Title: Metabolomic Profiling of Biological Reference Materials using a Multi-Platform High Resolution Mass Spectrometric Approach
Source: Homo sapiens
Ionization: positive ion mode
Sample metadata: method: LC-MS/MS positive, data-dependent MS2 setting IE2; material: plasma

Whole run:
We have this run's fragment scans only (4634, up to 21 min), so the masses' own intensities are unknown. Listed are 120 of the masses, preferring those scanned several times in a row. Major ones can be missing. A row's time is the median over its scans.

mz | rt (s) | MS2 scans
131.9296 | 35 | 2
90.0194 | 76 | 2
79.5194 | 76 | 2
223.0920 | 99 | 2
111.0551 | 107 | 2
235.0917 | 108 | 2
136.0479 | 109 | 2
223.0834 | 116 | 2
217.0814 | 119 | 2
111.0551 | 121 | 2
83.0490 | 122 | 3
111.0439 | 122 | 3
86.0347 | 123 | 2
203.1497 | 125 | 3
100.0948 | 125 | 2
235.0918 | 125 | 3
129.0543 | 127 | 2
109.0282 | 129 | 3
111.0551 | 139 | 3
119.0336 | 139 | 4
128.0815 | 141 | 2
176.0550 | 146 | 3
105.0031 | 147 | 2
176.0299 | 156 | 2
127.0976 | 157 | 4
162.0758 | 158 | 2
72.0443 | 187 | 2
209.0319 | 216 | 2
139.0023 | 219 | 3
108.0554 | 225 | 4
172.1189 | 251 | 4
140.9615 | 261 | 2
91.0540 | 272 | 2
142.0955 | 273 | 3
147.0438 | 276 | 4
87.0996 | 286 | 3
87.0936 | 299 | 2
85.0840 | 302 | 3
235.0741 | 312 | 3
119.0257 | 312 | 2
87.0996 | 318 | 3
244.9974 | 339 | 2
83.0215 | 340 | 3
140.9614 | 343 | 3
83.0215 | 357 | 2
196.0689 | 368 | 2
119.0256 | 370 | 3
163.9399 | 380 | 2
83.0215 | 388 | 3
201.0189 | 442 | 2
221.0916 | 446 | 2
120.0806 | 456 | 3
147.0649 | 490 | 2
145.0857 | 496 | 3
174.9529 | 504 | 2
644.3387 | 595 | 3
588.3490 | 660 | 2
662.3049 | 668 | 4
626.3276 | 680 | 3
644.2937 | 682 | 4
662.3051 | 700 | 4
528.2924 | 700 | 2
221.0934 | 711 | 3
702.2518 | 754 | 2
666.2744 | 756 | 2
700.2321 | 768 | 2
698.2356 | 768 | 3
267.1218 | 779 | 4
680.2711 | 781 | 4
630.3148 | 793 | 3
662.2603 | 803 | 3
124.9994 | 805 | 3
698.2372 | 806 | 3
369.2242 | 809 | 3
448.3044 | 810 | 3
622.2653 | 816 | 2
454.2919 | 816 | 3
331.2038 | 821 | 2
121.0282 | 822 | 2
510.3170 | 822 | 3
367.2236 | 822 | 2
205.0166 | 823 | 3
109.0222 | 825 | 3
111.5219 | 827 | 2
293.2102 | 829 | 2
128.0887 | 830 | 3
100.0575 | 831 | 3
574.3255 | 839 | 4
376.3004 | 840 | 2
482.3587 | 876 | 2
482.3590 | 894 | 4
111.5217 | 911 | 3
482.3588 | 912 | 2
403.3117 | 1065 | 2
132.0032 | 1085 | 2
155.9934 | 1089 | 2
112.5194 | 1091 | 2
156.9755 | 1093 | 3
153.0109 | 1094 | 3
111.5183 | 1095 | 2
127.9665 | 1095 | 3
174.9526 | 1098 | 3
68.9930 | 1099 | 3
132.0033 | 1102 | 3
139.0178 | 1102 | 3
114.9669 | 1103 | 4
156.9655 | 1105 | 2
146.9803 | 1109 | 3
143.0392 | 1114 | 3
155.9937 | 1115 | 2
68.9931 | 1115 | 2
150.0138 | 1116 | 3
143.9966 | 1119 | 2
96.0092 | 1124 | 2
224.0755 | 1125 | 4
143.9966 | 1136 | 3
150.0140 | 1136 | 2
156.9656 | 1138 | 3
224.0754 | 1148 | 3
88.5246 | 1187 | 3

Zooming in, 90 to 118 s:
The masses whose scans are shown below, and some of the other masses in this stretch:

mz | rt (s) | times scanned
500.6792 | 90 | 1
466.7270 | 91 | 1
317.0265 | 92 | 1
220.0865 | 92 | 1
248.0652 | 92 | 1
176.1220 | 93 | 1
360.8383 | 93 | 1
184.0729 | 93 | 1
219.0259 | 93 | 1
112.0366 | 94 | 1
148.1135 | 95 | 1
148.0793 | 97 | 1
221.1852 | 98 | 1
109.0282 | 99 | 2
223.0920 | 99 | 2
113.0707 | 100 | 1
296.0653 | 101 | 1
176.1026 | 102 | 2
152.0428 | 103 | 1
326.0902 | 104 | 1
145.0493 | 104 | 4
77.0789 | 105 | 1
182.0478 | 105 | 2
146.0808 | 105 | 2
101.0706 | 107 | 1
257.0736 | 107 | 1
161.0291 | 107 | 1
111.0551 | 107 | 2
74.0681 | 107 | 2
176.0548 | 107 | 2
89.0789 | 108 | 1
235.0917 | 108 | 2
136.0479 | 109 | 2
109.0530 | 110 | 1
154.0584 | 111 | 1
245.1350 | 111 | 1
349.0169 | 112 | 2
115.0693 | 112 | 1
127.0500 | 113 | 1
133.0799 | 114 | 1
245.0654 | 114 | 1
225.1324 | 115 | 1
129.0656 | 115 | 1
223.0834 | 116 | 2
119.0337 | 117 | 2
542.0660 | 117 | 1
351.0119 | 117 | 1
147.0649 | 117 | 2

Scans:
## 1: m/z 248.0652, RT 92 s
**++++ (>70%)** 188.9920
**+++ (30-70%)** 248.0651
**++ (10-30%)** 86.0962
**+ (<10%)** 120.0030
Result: The ion is C7H16NNaO5P+. This ion alone may not settle the call. Estimated probability 0.95.
Assigned peaks: m/z 248.0651 C7H16NNaO5P+ (precursor); m/z 188.9920 C4H7NaO5P+; m/z 86.0962 C5H12N+

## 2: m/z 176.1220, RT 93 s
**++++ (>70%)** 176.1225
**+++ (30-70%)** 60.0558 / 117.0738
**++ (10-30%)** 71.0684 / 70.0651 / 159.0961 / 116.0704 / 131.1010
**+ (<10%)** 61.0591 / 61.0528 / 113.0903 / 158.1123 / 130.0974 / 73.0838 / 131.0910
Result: The ion is C6H15N4O2+. The selected precursor is its M+1 isotope peak.

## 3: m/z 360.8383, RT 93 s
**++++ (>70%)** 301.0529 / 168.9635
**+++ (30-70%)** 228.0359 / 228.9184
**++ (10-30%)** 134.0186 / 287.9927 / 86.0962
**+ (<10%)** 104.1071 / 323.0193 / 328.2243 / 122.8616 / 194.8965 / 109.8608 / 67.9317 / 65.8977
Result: By mass alone: 104.1071 C5H14NO+, 86.0962 C5H12N+. Commonly read as 86.0962 (leucine or isoleucine immonium), though other structures fit.

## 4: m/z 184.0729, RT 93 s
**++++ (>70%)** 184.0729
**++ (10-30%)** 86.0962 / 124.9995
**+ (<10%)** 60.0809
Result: [M]+ of Phosphocholine (C5H15NO4P); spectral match. C(COP(=O)(O)O)[N+](C)(C)C Isomers are not excluded. (Organonitrogen compounds).
Assigned peaks: m/z 184.0729 C5H15NO4P+ (precursor); m/z 124.9995 C2H6O4P+; m/z 86.0962 C5H12N+; m/z 60.0809 C3H10N+ protonated trimethylamine

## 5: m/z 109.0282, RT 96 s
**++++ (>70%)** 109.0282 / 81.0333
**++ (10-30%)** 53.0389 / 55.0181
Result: The ion is C6H5O2+. Estimated probability 1.00.
Assigned peaks: m/z 109.0282 C6H5O2+ (precursor); m/z 81.0333 C5H5O+; m/z 55.0181 C3H3O+; m/z 53.0389 C4H5+

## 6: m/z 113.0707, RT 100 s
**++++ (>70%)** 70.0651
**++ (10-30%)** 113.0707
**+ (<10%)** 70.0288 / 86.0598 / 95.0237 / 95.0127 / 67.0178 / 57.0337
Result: The ion is C5H9N2O+. May be an in-source fragment. Estimated probability 1.00.
Assigned peaks: m/z 113.0707 C5H9N2O+ (precursor); m/z 86.0598 C4H8NO+; m/z 70.0651 C4H8N+; m/z 70.0288 C3H4NO+; m/z 67.0178 C4H3O+; m/z 57.0337 C3H5O+

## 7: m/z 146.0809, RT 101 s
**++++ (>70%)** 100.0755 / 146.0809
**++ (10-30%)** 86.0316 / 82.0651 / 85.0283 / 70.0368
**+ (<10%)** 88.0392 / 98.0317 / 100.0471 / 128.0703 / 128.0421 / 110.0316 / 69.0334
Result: Likely formula C6H11NO3 ([M+H]+, ion C6H12NO3+). Estimated probability 0.97. Likely class: Carboxylic acids and derivatives.
Assigned peaks: m/z 146.0809 C6H12NO3+ (precursor); m/z 128.0703 C6H10NO2+; m/z 100.0755 C5H10NO+; m/z 88.0392 C3H6NO2+; m/z 85.0283 C4H5O2+; m/z 82.0651 C5H8N+; m/z 69.0334 C4H5O+

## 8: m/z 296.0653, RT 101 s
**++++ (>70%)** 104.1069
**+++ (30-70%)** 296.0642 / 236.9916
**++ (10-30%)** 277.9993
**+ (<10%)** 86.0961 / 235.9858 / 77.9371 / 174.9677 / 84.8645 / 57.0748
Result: Best structure, with high confidence: Glycero-3-phosphocholine, C[N+](C)(C)CCOP(=O)([O-])OCC(O)CO (C8H20NO6P, [M+K]+). Estimated probability 0.92. Likely class: Glycerophospholipids.
Ranked candidates for C8H20NO6P [M+K]+: 0.92 Glycero-3-phosphocholine, C[N+](C)(C)CCOP(=O)([O-])OCC(O)CO; 0.08 other
Assigned peaks: m/z 296.0642 C8H20KNO6P+ (precursor); m/z 236.9916 C5H11KO6P+ (piece *CCOP(=O)([O-])OCC(O)CO); m/z 104.1069 C5H14NO+ choline; m/z 86.0961 C5H12N+

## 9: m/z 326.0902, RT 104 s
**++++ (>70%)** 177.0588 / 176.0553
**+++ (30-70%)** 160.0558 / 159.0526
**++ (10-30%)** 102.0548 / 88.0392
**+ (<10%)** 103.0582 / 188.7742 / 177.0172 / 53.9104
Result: Ion formula probably C10H17N2O10+. The selected precursor is its M+1 isotope peak. Estimated probability 0.56.

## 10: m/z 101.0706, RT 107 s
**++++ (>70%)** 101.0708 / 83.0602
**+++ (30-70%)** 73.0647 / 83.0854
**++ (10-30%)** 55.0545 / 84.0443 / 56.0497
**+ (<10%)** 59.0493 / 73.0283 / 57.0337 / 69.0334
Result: The ion is C4H9N2O+. Estimated probability 1.00.
Assigned peaks: m/z 101.0708 C4H9N2O+ (precursor); m/z 84.0443 C4H6NO+; m/z 83.0602 C4H7N2+; m/z 59.0493 C3H7O+; m/z 57.0337 C3H5O+; m/z 56.0497 C3H6N+

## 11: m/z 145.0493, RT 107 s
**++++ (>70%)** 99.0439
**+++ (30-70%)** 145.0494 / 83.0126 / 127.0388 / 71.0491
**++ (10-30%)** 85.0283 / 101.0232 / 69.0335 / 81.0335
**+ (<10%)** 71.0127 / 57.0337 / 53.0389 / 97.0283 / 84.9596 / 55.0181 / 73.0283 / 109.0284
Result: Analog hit: Monomethyl glutaric acid | COC(=O)CCCC(=O)O | [M+H-H2O]+ | delta +15.9949 | +O. That gives C6H9O4+. The link is tentative.
Assigned peaks: m/z 145.0494 C6H9O4+ (precursor); m/z 127.0388 C6H7O3+; m/z 101.0232 C4H5O3+; m/z 99.0439 C5H7O2+; m/z 97.0283 C5H5O2+; m/z 85.0283 C4H5O2+; m/z 81.0335 C5H5O+; m/z 73.0283 C3H5O2+; m/z 71.0491 C4H7O+; m/z 71.0127 C3H3O2+; m/z 69.0335 C4H5O+; m/z 57.0337 C3H5O+; m/z 55.0181 C3H3O+; m/z 53.0389 C4H5+

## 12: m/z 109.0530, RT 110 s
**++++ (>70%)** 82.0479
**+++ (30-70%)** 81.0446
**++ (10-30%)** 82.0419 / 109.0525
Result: Losses from the precursor: HCN to 82.0419.

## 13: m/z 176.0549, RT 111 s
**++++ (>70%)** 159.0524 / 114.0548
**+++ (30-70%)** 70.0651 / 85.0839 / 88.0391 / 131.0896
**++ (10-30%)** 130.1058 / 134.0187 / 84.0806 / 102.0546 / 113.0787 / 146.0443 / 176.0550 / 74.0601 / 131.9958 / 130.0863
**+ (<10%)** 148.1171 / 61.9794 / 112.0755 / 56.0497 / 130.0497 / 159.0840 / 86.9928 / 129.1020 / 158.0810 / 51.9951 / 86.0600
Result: The ion is C6H10NO5+. Estimated probability 0.97. Likely class: Carboxylic acids and derivatives.
Ranked candidates for C6H10NO5 [M]+: 0.10 O=C(O)C=[N+](CCO)CC(=O)O (in silico); 0.90 other
Assigned peaks: m/z 176.0550 C6H10NO5+ (precursor); m/z 146.0443 C5H8NO4+; m/z 130.0497 C5H8NO3+; m/z 114.0548 C5H8NO2+; m/z 102.0546 C4H8NO2+; m/z 88.0391 C3H6NO2+; m/z 86.0600 C4H8NO+; m/z 74.0601 C3H8NO+; m/z 70.0651 C4H8N+; m/z 56.0497 C3H6N+

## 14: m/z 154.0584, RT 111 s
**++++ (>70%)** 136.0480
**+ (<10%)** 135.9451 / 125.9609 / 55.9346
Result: Likely formula C4H9N3O2 ([M+Na]+, ion C4H9N3NaO2+). Estimated probability 0.84. Likely class: Carboxylic acids and derivatives.
Ranked candidates for C4H9N3O2 [M+Na]+: 0.22 Creatine, CN(CC(=O)O)C(=N)N; 0.19 2-carbamimidamidopropanoic acid, CC(NC(=N)N)C(=O)O; 0.59 other
Assigned peaks: m/z 136.0480 C4H7N3NaO+

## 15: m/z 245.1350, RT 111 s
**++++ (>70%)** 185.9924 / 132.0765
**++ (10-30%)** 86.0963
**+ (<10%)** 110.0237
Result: Ion formula probably C8H17N6O3+. This ion alone may not settle the call. Estimated probability 0.75.
Assigned peaks: m/z 132.0765 C4H10N3O2+; m/z 110.0237 C5H4NO2+; m/z 86.0963 C5H12N+

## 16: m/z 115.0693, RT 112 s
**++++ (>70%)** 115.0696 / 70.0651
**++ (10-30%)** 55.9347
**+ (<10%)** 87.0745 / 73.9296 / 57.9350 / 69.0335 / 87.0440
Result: Ion formula probably C4H8N3O+. The selected precursor is its M+1 isotope peak.

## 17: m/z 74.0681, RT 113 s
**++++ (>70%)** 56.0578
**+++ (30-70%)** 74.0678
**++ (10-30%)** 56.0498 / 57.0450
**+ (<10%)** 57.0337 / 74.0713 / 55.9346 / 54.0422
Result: The ion is C4H9O+. The selected precursor is its M+1 isotope peak.

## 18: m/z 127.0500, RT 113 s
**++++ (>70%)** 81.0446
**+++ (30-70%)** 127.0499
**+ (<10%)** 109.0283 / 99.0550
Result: Likely formula C5H6N2O2 ([M+H]+, ion C5H7N2O2+). Estimated probability 1.00.
Ranked candidates for C5H6N2O2 [M+H]+: 0.38 4-imidazoleacetic acid, O=C(O)Cc1cnc[nH]1; 0.07 4,5-dihydropyrimidine-4-carboxylic acid, O=C(O)C1CC=NC=N1; 0.55 other
Assigned peaks: m/z 127.0499 C5H7N2O2+ (precursor); m/z 99.0550 C4H7N2O+; m/z 81.0446 C4H5N2+

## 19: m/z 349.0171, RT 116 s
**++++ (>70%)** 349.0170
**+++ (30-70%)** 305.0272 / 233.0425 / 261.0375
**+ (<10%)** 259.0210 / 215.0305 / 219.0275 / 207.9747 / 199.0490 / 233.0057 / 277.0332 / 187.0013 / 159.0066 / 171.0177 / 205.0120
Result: Losses from the precursor: CO2 to 305.0272. Formula candidates: C9H10N4O9P+, score 0.19.

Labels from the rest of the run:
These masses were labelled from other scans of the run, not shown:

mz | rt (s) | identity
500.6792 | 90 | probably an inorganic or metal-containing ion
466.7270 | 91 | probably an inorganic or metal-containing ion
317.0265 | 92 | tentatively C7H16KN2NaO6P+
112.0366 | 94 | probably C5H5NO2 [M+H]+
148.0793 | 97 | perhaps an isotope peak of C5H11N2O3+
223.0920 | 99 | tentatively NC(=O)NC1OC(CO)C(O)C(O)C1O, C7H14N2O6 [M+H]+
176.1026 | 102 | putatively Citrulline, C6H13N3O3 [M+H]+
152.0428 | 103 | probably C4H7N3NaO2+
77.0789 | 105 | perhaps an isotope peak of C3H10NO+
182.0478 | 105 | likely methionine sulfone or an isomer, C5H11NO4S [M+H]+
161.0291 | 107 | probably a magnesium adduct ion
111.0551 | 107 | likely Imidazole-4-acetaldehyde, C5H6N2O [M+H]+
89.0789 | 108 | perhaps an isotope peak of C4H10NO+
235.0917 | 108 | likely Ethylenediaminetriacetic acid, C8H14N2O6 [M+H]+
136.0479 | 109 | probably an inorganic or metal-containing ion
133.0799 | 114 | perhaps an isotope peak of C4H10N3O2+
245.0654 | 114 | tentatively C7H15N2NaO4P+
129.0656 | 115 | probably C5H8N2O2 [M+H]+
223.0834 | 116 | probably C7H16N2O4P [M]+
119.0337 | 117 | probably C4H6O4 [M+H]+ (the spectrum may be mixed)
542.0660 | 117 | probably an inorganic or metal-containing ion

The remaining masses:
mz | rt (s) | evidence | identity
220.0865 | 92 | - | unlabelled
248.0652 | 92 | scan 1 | probably C7H16NNaO5P+
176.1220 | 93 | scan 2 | perhaps an isotope peak of C6H15N4O2+
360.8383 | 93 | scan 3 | unlabelled
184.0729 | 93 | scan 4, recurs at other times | putatively Phosphocholine, C5H15NO4P [M]+ (perhaps background, or a peak's tail)
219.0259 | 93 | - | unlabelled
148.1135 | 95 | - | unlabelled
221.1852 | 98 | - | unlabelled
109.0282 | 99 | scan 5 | C6H5O2+
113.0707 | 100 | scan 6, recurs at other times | C5H9N2O+ (perhaps background, or a peak's tail)
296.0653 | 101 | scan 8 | Glycero-3-phosphocholine, C8H20NO6P [M+K]+
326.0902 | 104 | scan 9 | perhaps an isotope peak of C10H17N2O10+
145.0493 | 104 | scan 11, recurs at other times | C6H9O4+ (perhaps background, or a peak's tail)
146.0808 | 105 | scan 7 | probably C6H11NO3 [M+H]+
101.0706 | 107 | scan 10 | C4H9N2O+
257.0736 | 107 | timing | probably [M+Na]+ of the molecule that gives 235.0917 (likely Ethylenediaminetriacetic acid)
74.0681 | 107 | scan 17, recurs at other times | perhaps an isotope peak of C4H9O+ (perhaps background, or a peak's tail)
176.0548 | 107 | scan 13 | C6H10NO5+
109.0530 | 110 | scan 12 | unlabelled
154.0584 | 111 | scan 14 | probably C4H9N3O2 [M+Na]+
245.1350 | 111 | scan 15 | tentatively C8H17N6O3+
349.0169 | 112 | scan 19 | unlabelled
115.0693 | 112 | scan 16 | perhaps an isotope peak of C4H8N3O+
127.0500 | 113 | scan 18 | probably C5H6N2O2 [M+H]+
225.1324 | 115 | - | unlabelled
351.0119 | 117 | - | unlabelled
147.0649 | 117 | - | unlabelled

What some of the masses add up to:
- At 108 s, 2 masses probably come from one molecule, likely Ethylenediaminetriacetic acid (C8H14N2O6): 235.0917 [M+H]+ and 257.0736 [M+Na]+.